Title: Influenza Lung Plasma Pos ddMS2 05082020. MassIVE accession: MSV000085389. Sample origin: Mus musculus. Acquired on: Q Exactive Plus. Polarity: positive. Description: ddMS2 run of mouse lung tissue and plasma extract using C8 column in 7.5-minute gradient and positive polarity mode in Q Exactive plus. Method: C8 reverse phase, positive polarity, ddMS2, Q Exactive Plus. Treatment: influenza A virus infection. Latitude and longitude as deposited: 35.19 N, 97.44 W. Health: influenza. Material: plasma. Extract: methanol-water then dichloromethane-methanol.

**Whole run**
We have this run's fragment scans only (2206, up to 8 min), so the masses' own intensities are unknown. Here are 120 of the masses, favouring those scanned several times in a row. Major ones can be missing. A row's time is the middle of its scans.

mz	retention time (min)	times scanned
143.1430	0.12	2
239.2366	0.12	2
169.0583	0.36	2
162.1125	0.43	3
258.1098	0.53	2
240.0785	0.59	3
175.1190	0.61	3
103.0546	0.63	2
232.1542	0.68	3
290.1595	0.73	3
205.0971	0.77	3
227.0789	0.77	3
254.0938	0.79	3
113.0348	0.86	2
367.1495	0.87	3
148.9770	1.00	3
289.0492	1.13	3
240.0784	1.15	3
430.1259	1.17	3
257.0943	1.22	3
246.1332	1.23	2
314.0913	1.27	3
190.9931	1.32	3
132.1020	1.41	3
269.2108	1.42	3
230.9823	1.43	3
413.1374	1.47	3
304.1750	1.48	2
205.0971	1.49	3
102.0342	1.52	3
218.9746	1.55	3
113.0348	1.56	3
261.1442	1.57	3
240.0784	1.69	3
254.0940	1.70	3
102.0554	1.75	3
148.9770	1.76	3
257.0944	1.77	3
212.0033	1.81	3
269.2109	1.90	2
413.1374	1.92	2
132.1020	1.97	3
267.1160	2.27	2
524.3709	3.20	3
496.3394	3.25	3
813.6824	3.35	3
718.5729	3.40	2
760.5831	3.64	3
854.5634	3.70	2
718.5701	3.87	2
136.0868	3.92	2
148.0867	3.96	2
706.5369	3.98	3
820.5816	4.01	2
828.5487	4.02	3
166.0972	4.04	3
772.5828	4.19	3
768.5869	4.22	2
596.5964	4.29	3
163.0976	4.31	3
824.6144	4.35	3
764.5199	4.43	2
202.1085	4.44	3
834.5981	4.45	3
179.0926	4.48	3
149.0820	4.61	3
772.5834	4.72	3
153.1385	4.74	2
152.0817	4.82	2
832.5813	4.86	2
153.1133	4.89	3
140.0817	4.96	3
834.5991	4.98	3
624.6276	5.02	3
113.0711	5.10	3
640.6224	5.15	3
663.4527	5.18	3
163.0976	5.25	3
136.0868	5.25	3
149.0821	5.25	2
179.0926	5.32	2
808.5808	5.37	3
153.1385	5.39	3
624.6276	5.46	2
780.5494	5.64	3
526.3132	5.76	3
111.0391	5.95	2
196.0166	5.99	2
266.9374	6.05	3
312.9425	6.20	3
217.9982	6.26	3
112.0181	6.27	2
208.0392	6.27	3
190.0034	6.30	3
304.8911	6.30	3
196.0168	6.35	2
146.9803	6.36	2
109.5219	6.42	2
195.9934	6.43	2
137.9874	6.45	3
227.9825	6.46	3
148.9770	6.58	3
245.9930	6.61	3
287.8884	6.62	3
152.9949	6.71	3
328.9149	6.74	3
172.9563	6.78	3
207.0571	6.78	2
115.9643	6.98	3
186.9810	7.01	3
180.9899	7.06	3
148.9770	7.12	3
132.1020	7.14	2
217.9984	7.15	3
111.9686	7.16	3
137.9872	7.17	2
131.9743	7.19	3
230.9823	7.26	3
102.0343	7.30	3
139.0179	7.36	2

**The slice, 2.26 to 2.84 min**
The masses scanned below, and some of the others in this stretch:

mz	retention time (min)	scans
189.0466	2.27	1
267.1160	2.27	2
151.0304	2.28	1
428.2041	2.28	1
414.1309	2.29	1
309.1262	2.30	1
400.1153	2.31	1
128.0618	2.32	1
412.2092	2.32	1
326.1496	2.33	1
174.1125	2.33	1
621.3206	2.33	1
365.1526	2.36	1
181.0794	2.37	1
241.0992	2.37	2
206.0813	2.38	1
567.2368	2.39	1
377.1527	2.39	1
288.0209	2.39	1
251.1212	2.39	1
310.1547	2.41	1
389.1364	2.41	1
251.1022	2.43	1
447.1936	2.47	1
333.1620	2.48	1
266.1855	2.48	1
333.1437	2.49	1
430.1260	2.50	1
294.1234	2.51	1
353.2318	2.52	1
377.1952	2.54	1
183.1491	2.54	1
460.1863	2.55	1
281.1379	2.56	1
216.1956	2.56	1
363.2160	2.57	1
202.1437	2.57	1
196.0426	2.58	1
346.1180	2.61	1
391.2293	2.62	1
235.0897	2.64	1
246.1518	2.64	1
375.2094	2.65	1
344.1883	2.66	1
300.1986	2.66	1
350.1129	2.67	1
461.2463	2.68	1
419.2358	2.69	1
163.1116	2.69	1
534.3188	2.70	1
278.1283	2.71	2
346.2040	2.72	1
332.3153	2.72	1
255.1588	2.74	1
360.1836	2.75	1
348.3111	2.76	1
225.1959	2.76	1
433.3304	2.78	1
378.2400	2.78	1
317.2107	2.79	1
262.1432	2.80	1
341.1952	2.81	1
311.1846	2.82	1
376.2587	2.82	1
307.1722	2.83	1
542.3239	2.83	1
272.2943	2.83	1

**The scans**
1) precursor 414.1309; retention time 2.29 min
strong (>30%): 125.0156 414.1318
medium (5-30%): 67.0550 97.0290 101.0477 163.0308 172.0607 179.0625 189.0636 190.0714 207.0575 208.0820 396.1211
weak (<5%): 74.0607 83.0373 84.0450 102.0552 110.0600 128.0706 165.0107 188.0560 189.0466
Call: Likely formula C19H24ClNO7 ([M+H]+, ion C19H25ClNO7+).
Annotated peaks: 414.1318 C19H25ClNO7+ (precursor); 396.1211 C19H23ClNO6+ loss of H2O; 208.0820 C7H14NO6+; 207.0575 C12H12ClO+; 190.0714 C7H12NO5+; 179.0625 C11H12Cl+; 172.0607 C7H10NO4+; 163.0308 C10H8Cl+; 125.0156 C7H6Cl+; 97.0290 C5H5O2+; 74.0607 C3H8NO+; 67.0550 C5H7+

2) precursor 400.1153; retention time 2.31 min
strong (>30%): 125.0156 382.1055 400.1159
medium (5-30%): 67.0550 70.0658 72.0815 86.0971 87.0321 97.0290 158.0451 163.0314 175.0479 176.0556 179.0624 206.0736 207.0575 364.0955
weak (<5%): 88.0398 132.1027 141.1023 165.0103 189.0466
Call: Tentative composition C18H23ClNO7+.
Annotated peaks: 400.1159 C18H23ClNO7+ (precursor); 382.1055 C18H21ClNO6+ loss of H2O; 364.0955 C18H19ClNO5+ loss of 2 H2O; 207.0575 C12H12ClO+; 206.0736 C12H13ClN+; 179.0624 C11H12Cl+; 176.0556 C6H10NO5+; 163.0314 C10H8Cl+; 158.0451 C6H8NO4+; 132.1027 C6H14NO2+; 125.0156 C7H6Cl+; 97.0290 C5H5O2+; 86.0971 C5H12N+; 72.0815 C4H10N+; 70.0658 C4H8N+; 67.0550 C5H7+
Ranked candidates for C18H22ClNO7 [M+H]+: 0.08 O=C(NC1(c2ccccc2Cl)CCCCC1=O)C1OC(O)C(O)C(O)C1O (in silico); 0.03 O=C(O)C1OC(NC2(c3ccccc3Cl)CCCCC2=O)C(O)C(O)C1O (in silico); 0.89 none of these

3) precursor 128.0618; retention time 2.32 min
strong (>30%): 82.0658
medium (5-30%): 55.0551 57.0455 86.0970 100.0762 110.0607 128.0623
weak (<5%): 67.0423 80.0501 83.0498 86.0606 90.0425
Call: No annotation.

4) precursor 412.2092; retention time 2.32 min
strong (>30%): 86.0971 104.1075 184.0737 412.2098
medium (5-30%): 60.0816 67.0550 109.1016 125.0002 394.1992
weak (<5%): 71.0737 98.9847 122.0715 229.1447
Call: A weak lead: LPC 9:1;O, C17H34NO8P, [M+H]+.
Annotated peaks: 412.2098 C17H35NO8P+ (precursor); 394.1992 C17H33NO7P+ loss of H2O; 184.0737 C5H15NO4P+; 125.0002 C2H6O4P+; 109.1016 C8H13+; 104.1075 C5H14NO+; 86.0971 C5H12N+; 67.0550 C5H7+; 60.0816 C3H10N+

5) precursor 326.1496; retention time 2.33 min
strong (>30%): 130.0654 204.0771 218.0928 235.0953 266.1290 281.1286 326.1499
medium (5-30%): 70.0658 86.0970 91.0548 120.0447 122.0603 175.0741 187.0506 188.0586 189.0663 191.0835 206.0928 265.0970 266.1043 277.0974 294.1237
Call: Likely formula C18H19N3O3 ([M+H]+, ion C18H20N3O3+). This scan alone may not settle the call.
Annotated peaks: 326.1499 C18H20N3O3+ (precursor); 281.1286 C17H17N2O2+ loss of CH3NO; 277.0974 C17H13N2O2+; 266.1290 C16H16N3O+ loss of C2H4O2; 235.0953 C11H13N3O3+•; 218.0928 C11H12N3O2+; 206.0928 C10H12N3O2+; 204.0771 C10H10N3O2+; 189.0663 C10H9N2O2+; 188.0586 C10H8N2O2+•; 187.0506 C10H7N2O2+; 175.0741 C9H9N3O+•; 130.0654 C9H8N+; 122.0603 C7H8NO+; 120.0447 C7H6NO+; 91.0548 C7H7+; 86.0970 C5H12N+; 70.0658 C4H8N+

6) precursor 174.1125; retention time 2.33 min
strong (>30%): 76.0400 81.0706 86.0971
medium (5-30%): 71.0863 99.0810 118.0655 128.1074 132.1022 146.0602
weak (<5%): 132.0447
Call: Likely formula C8H15NO3 ([M+H]+, ion C8H16NO3+). Class: Carboxylic acids and derivatives.
Annotated peaks: 132.1022 C6H14NO2+ loss of C2H2O; 128.1074 C7H14NO+ loss of CH2O2; 99.0810 C6H11O+ loss of C2H5NO2; 86.0971 C5H12N+ loss of C3H4O3; 81.0706 C6H9+ loss of C2H7NO3; 76.0400 C2H6NO2+ loss of C6H10O; 71.0863 C5H11+
Ranked candidates for C8H15NO3 [M+H]+: 0.07 N-acetyl-d-norleucine, CCCCC(NC(C)=O)C(=O)O; 0.04 N-acetyl-l-leucine, CC(=O)NC(CC(C)C)C(=O)O; 0.89 none of these

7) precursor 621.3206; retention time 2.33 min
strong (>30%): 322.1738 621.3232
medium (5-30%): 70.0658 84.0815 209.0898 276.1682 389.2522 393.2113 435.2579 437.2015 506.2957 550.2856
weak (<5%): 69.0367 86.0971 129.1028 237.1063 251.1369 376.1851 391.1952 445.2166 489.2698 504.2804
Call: Likely formula C27H46N6O9 ([M+Na]+, ion C27H46N6NaO9+). Class: Polypeptides.
Annotated peaks: 621.3232 C27H46N6NaO9+ (precursor); 550.2856 C24H41N5NaO8+ loss of C3H5NO; 506.2957 C23H41N5NaO6+; 504.2804 C23H39N5NaO6+; 322.1738 C11H24N5O6+; 276.1682 C10H22N5O4+; 129.1028 C6H13N2O+; 86.0971 C5H12N+; 84.0815 C5H10N+; 70.0658 C4H8N+

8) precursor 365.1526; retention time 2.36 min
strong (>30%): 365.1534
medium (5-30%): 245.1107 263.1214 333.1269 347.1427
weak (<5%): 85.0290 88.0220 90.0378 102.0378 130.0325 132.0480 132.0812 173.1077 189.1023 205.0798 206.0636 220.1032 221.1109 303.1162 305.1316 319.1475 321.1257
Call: Small ions: 173.1077 C11H13N2+, 132.0812 C9H10N+, 85.0290 C4H5O2+.

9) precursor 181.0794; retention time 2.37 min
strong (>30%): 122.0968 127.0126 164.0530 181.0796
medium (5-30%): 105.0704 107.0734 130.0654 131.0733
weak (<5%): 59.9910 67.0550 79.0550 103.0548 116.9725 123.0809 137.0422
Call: Likely formula C9H12N2S ([M+H]+, ion C9H13N2S+). Class: Benzene and substituted derivatives.
Annotated peaks: 181.0796 C9H13N2S+ (precursor); 164.0530 C9H10NS+ loss of NH3; 137.0422 C8H9S+ loss of CH4N2; 130.0654 C9H8N+; 122.0968 C8H12N+ loss of CHNS; 107.0734 C7H9N+•; 105.0704 C8H9+ loss of CH4N2S; 59.9910 CH2NS+
Ranked candidates for C9H12N2S [M+H]+: 0.45 (2,6-dimethylphenyl)thiourea, Cc1cccc(C)c1NC(N)=S; 0.55 none of these

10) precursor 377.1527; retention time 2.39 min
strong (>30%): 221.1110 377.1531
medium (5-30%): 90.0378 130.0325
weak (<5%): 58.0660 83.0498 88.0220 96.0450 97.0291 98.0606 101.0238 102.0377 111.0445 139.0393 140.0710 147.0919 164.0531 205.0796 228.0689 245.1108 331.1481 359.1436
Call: Tentative composition C19H25N2O4S+.
Annotated peaks: 377.1531 C19H25N2O4S+ (precursor); 359.1436 C19H23N2O3S+ loss of H2O; 221.1110 C12H17N2S+; 205.0796 C11H13N2S+; 164.0531 C9H10NS+; 147.0919 C9H11N2+; 140.0710 C7H10NO2+; 139.0393 C7H7O3+; 130.0325 C5H8NOS+; 111.0445 C6H7O2+; 102.0377 C4H8NS+; 98.0606 C5H8NO+; 97.0291 C5H5O2+; 90.0378 C3H8NS+; 83.0498 C5H7O+; 58.0660 C3H8N+

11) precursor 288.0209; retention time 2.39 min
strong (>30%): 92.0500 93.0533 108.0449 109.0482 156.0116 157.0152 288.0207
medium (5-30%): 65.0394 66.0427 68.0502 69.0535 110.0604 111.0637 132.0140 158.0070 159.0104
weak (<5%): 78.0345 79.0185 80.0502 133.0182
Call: Ion formula C10H11ClN3O3S+; adduct and structure open.
Annotated peaks: 288.0207 C10H11ClN3O3S+ (precursor); 159.0104 C4H5N3O2S+•; 156.0116 C6H6NO2S+; 110.0604 C6H8NO+; 108.0449 C6H6NO+; 92.0500 C6H6N+; 68.0502 C4H6N+; 65.0394 C5H5+

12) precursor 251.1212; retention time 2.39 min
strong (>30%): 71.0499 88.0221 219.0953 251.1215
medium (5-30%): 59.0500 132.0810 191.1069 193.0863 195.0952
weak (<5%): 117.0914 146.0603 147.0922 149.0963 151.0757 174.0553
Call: Candidate ion formulas, none certain: C13H19N2OS+ 0.62. Top candidate: [M+H]+ of C13H18N2OS. Under C13H19N2OS+: fragments: 219.0953 C12H15N2S+, 195.0952 C10H15N2S+, 149.0963 C10H13O+, 146.0603 C9H8NO+, 132.0810 C9H10N+, 88.0221 C3H6NS+, 71.0499 C4H7O+, 59.0500 C3H7O+. Losses from the precursor: CH4O to 219.0953.

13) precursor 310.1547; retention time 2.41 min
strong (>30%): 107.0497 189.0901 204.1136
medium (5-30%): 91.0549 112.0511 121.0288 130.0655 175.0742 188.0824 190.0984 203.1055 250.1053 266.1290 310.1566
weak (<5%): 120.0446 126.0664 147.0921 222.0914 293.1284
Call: Likely formula C18H19N3O2 ([M+H]+, ion C18H20N3O2+).
Annotated peaks: 310.1566 C18H20N3O2+ (precursor); 266.1290 C16H16N3O+ loss of C2H4O; 204.1136 C11H14N3O+; 190.0984 C10H12N3O+; 189.0901 C10H11N3O+•; 188.0824 C10H10N3O+; 130.0655 C9H8N+; 121.0288 C7H5O2+; 112.0511 C4H6N3O+; 107.0497 C7H7O+; 91.0549 C7H7+

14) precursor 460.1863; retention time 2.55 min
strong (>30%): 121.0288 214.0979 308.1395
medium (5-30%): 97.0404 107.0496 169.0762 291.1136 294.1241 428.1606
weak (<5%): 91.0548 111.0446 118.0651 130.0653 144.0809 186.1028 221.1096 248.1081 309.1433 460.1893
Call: Ion formula C26H26N3O5+; adduct and structure open.
Annotated peaks: 460.1893 C26H26N3O5+ (precursor); 308.1395 C18H18N3O2+; 294.1241 C17H16N3O2+; 291.1136 C18H15N2O2+; 214.0979 C12H12N3O+; 186.1028 C11H12N3+; 169.0762 C11H9N2+; 130.0653 C9H8N+; 121.0288 C7H5O2+; 107.0496 C7H7O+; 97.0404 C4H5N2O+; 91.0548 C7H7+

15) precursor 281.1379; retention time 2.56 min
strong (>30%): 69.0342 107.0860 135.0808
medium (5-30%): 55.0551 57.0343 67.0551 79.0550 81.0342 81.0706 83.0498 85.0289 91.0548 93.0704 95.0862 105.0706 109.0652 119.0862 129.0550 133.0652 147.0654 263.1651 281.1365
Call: Ion formula C15H21O5+; adduct and structure open.
Annotated peaks: 281.1365 C15H21O5+ (precursor); 147.0654 C6H11O4+; 135.0808 C9H11O+; 133.0652 C9H9O+; 129.0550 C6H9O3+; 119.0862 C9H11+; 109.0652 C7H9O+; 107.0860 C8H11+; 105.0706 C8H9+; 95.0862 C7H11+; 93.0704 C7H9+; 91.0548 C7H7+; 85.0289 C4H5O2+; 83.0498 C5H7O+; 81.0706 C6H9+; 81.0342 C5H5O+; 79.0550 C6H7+; 69.0342 C4H5O+; 67.0551 C5H7+; 57.0343 C3H5O+; 55.0551 C4H7+
Ranked candidates for C15H22O6 [M+H-H2O]+: 0.27 Cc1ccc(C2OC(CO)C(O)C(C(O)CO)O2)cc1C; 0.09 Cc1ccc(C2OCC(O)C(C(O)C(O)CO)O2)cc1C; 0.07 Cc1ccc(C2OCC(O)C(C(O)C(O)CO)O2)c(C)c1; 0.57 none of these

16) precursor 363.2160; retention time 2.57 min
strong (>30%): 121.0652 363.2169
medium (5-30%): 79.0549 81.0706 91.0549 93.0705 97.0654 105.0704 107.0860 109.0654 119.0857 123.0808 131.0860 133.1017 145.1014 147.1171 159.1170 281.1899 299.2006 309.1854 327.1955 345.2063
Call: Likely formula C21H30O5 ([M+H]+, ion C21H31O5+). Class: Steroids and steroid derivatives.
Annotated peaks: 363.2169 C21H31O5+ (precursor); 345.2063 C21H29O4+ loss of H2O; 309.1854 C21H25O2+ loss of 3 H2O; 159.1170 C12H15+; 147.1171 C11H15+; 145.1014 C11H13+; 133.1017 C10H13+; 131.0860 C10H11+; 123.0808 C8H11O+; 121.0652 C8H9O+; 119.0857 C9H11+; 109.0654 C7H9O+; 107.0860 C8H11+; 105.0704 C8H9+; 97.0654 C6H9O+; 93.0705 C7H9+; 91.0549 C7H7+; 81.0706 C6H9+; 79.0549 C6H7+
Ranked candidates for C21H30O5 [M+H]+: 0.13 Hydrocortisone, CC12CCC(=O)C=C1CCC1C2C(O)CC2(C)C1CCC2(O)C(=O)CO; 0.07 6-Hydroxycorticosterone, CC12CCC(=O)C=C1C(O)CC1C2C(O)CC2(C)C(C(=O)CO)CCC12; 0.06 CC12CCC(=O)C=C1CCC1C2C(O)CC2(C=O)C(C(O)CO)CCC12; 0.05 CC12CCC(=O)C=C1CCC1C2C(O)CC2(C)C(C(=O)C(O)O)CCC12; 0.69 none of these

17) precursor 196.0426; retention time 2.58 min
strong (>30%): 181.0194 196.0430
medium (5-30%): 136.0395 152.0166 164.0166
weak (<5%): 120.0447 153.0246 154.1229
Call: Likely formula C9H9NO2S ([M+H]+, ion C9H10NO2S+).
Annotated peaks: 196.0430 C9H10NO2S+ (precursor); 181.0194 C8H7NO2S+•; 164.0166 C8H6NOS+ loss of CH4O; 152.0166 C7H6NOS+ loss of C2H4O; 136.0395 C7H6NO2+ loss of C2H4S; 120.0447 C7H6NO+ loss of C2H4OS

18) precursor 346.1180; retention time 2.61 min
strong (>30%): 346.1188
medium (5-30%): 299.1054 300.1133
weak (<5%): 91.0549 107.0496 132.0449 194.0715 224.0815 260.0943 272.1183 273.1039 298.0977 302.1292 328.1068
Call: Likely formula C20H15N3O3 ([M+H]+, ion C20H16N3O3+).
Annotated peaks: 346.1188 C20H16N3O3+ (precursor); 302.1292 C19H16N3O+ loss of CO2; 300.1133 C19H14N3O+ loss of CH2O2; 299.1054 C19H13N3O+•; 298.0977 C19H12N3O+ loss of CH4O2; 273.1039 C18H13N2O+ loss of C2H3NO2; 107.0496 C7H7O+

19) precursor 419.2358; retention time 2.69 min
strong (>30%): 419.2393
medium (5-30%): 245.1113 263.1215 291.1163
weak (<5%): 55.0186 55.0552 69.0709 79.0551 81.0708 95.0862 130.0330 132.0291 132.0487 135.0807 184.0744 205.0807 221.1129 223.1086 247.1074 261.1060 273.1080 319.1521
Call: Candidate ion formulas, none certain: C23H35N2O3S+ 0.66. Top candidate: [M+H]+ of C23H34N2O3S. Under C23H35N2O3S+: assigned product ions: 319.1521 C22H23S+, 291.1163 C15H19N2O2S+, 273.1080 C15H17N2OS+, 263.1215 C14H19N2OS+, 261.1060 C14H17N2OS+, 245.1113 C14H17N2S+, 223.1086 C11H15N2O3+, 205.0807 C11H13N2S+, 135.0807 C9H11O+, 132.0487 C5H10NOS+, 130.0330 C5H8NOS+, 95.0862 C7H11+, 81.0708 C6H9+, 79.0551 C6H7+, 55.0552 C4H7+.

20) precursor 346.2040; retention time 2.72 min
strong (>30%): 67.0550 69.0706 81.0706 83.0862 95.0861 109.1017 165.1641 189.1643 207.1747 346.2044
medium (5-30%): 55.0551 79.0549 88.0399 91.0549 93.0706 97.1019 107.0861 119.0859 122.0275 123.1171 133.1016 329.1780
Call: Ion formula C17H32NO4S+; adduct and structure open.
Annotated peaks: 346.2044 C17H32NO4S+ (precursor); 207.1747 C14H23O+; 189.1643 C14H21+; 165.1641 C12H21+; 133.1016 C10H13+; 123.1171 C9H15+; 122.0275 C3H8NO2S+; 119.0859 C9H11+; 109.1017 C8H13+; 107.0861 C8H11+; 97.1019 C7H13+; 95.0861 C7H11+; 93.0706 C7H9+; 91.0549 C7H7+; 88.0399 C3H6NO2+; 83.0862 C6H11+; 81.0706 C6H9+; 79.0549 C6H7+; 69.0706 C5H9+; 67.0550 C5H7+; 55.0551 C4H7+

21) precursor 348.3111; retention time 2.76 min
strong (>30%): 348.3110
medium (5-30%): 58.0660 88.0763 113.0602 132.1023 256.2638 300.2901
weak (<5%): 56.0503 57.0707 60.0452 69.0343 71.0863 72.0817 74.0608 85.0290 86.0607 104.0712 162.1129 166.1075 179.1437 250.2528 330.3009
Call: Ion formula C19H42NO4+; adduct and structure open.
Annotated peaks: 348.3110 C19H42NO4+ (precursor); 330.3009 C19H40NO3+ loss of H2O; 300.2901 C18H38NO2+ loss of CH4O2; 256.2638 C16H34NO+ loss of C3H8O3; 179.1437 C12H19O+; 166.1075 C6H16NO4+; 162.1129 C7H16NO3+; 132.1023 C6H14NO2+; 113.0602 C6H9O2+; 104.0712 C4H10NO2+; 88.0763 C4H10NO+; 86.0607 C4H8NO+; 85.0290 C4H5O2+; 74.0608 C3H8NO+; 72.0817 C4H10N+; 71.0863 C5H11+; 69.0343 C4H5O+; 60.0452 C2H6NO+; 58.0660 C3H8N+; 57.0707 C4H9+; 56.0503 C3H6N+

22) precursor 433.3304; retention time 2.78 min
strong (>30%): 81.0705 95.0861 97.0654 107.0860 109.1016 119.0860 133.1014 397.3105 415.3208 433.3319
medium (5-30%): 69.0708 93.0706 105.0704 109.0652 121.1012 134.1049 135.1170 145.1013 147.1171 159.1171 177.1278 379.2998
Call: Ion formula C27H45O4+; adduct and structure open. Class: Steroids and steroid derivatives.
Annotated peaks: 433.3319 C27H45O4+ (precursor); 397.3105 C27H41O2+ loss of 2 H2O; 379.2998 C27H39O+ loss of 3 H2O; 177.1278 C12H17O+; 159.1171 C12H15+; 147.1171 C11H15+; 145.1013 C11H13+; 135.1170 C10H15+; 133.1014 C10H13+; 121.1012 C9H13+; 119.0860 C9H11+; 109.1016 C8H13+; 109.0652 C7H9O+; 107.0860 C8H11+; 105.0704 C8H9+; 97.0654 C6H9O+; 95.0861 C7H11+; 93.0706 C7H9+; 81.0705 C6H9+; 69.0708 C5H9+

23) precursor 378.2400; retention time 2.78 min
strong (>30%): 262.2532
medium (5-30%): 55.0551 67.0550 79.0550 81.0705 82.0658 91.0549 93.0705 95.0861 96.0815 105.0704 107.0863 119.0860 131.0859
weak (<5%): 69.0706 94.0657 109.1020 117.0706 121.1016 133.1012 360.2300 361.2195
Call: Ion formula C18H37NO5P+; adduct and structure open. Some main peaks are unassigned, so the spectrum may be mixed.

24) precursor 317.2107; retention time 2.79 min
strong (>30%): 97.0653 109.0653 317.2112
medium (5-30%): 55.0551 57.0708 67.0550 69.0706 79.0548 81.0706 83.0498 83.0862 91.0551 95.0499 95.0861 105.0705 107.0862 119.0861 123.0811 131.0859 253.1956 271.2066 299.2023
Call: Level 3: related to the [M+H]+ ion of testosterone acetate, CC(=O)OC1CCC2C3CCC4=CC(=O)CCC4(C)C3CCC12C, with -CH2 (-14.0157 Da). Ion C20H29O3+, neutral C20H28O3. Likely change: one CH2 fewer (demethylated form or lower homolog). The scaffold is a hypothesis.
Annotated peaks: 317.2112 C20H29O3+ (precursor); 131.0859 C10H11+; 123.0811 C8H11O+; 119.0861 C9H11+; 109.0653 C7H9O+; 107.0862 C8H11+; 105.0705 C8H9+; 97.0653 C6H9O+; 95.0861 C7H11+; 95.0499 C6H7O+; 91.0551 C7H7+; 83.0498 C5H7O+; 81.0706 C6H9+; 79.0548 C6H7+; 69.0706 C5H9+; 67.0550 C5H7+; 55.0551 C4H7+

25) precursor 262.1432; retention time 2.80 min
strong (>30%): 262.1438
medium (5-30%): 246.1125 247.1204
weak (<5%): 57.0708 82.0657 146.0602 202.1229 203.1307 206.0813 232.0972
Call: Likely formula C15H19NO3 ([M+H]+, ion C15H20NO3+). Class: Benzoxazoles.
Annotated peaks: 262.1438 C15H20NO3+ (precursor); 247.1204 C14H17NO3+•; 232.0972 C13H14NO3+ loss of C2H6; 206.0813 C11H12NO3+ loss of C4H8; 203.1307 C13H17NO+•; 202.1229 C13H16NO+ loss of C2H4O2; 146.0602 C9H8NO+; 82.0657 C5H8N+; 57.0708 C4H9+

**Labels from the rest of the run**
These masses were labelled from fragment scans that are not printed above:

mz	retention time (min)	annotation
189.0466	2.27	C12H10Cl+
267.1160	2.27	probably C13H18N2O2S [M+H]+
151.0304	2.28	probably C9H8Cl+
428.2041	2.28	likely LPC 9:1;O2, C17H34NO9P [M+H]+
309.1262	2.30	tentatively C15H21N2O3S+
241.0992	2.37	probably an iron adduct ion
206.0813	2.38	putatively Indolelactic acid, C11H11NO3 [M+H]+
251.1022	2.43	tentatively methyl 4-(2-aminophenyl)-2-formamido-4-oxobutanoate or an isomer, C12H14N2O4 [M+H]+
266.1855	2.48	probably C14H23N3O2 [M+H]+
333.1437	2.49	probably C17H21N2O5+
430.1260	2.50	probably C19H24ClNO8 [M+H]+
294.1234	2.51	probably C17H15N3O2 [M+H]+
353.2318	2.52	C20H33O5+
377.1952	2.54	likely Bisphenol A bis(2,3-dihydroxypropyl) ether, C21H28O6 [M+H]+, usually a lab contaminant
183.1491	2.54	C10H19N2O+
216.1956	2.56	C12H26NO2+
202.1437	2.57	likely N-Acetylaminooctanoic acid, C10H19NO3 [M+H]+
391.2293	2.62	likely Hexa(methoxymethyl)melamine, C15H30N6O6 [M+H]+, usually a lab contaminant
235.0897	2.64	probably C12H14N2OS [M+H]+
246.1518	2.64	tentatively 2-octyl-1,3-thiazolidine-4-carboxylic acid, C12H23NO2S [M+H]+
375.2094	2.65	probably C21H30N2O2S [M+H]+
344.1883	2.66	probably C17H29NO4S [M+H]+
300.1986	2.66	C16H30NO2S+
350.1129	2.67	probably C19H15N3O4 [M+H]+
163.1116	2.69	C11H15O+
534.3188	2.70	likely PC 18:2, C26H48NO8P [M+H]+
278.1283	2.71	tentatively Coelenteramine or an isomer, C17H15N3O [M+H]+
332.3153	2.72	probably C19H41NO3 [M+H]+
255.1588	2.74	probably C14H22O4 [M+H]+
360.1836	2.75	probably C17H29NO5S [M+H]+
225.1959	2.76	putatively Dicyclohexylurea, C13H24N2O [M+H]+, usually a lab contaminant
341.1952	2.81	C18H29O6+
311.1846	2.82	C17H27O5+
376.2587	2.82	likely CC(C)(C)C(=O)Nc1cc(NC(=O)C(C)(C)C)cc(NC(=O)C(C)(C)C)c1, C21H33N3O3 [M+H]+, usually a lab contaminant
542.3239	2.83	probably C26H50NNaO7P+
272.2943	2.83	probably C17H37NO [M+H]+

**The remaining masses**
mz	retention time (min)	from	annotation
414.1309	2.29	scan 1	probably C19H24ClNO7 [M+H]+
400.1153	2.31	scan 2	tentatively C18H23ClNO7+
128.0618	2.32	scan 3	unknown
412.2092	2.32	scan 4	tentatively LPC 9:1;O, C17H34NO8P [M+H]+
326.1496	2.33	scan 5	probably C18H19N3O3 [M+H]+
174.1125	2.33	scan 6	probably C8H15NO3 [M+H]+
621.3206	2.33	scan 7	probably C27H46N6O9 [M+Na]+
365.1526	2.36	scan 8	unknown
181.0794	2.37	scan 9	probably C9H12N2S [M+H]+
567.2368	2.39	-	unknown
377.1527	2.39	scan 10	tentatively C19H25N2O4S+
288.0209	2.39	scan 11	C10H11ClN3O3S+
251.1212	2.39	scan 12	unknown
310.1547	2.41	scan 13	probably C18H19N3O2 [M+H]+
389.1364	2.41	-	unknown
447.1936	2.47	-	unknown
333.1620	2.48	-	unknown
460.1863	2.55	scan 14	C26H26N3O5+
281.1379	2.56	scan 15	C15H21O5+
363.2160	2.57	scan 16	probably C21H30O5 [M+H]+
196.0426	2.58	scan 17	probably C9H9NO2S [M+H]+
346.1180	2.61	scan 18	probably C20H15N3O3 [M+H]+
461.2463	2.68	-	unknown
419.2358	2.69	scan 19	unknown
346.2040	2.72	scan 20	C17H32NO4S+
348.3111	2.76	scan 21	C19H42NO4+
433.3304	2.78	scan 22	C27H45O4+
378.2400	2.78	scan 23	probably C18H37NO5P+ (the spectrum may be mixed)
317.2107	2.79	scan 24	probably C20H28O3 [M+H]+
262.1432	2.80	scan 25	probably C15H19NO3 [M+H]+
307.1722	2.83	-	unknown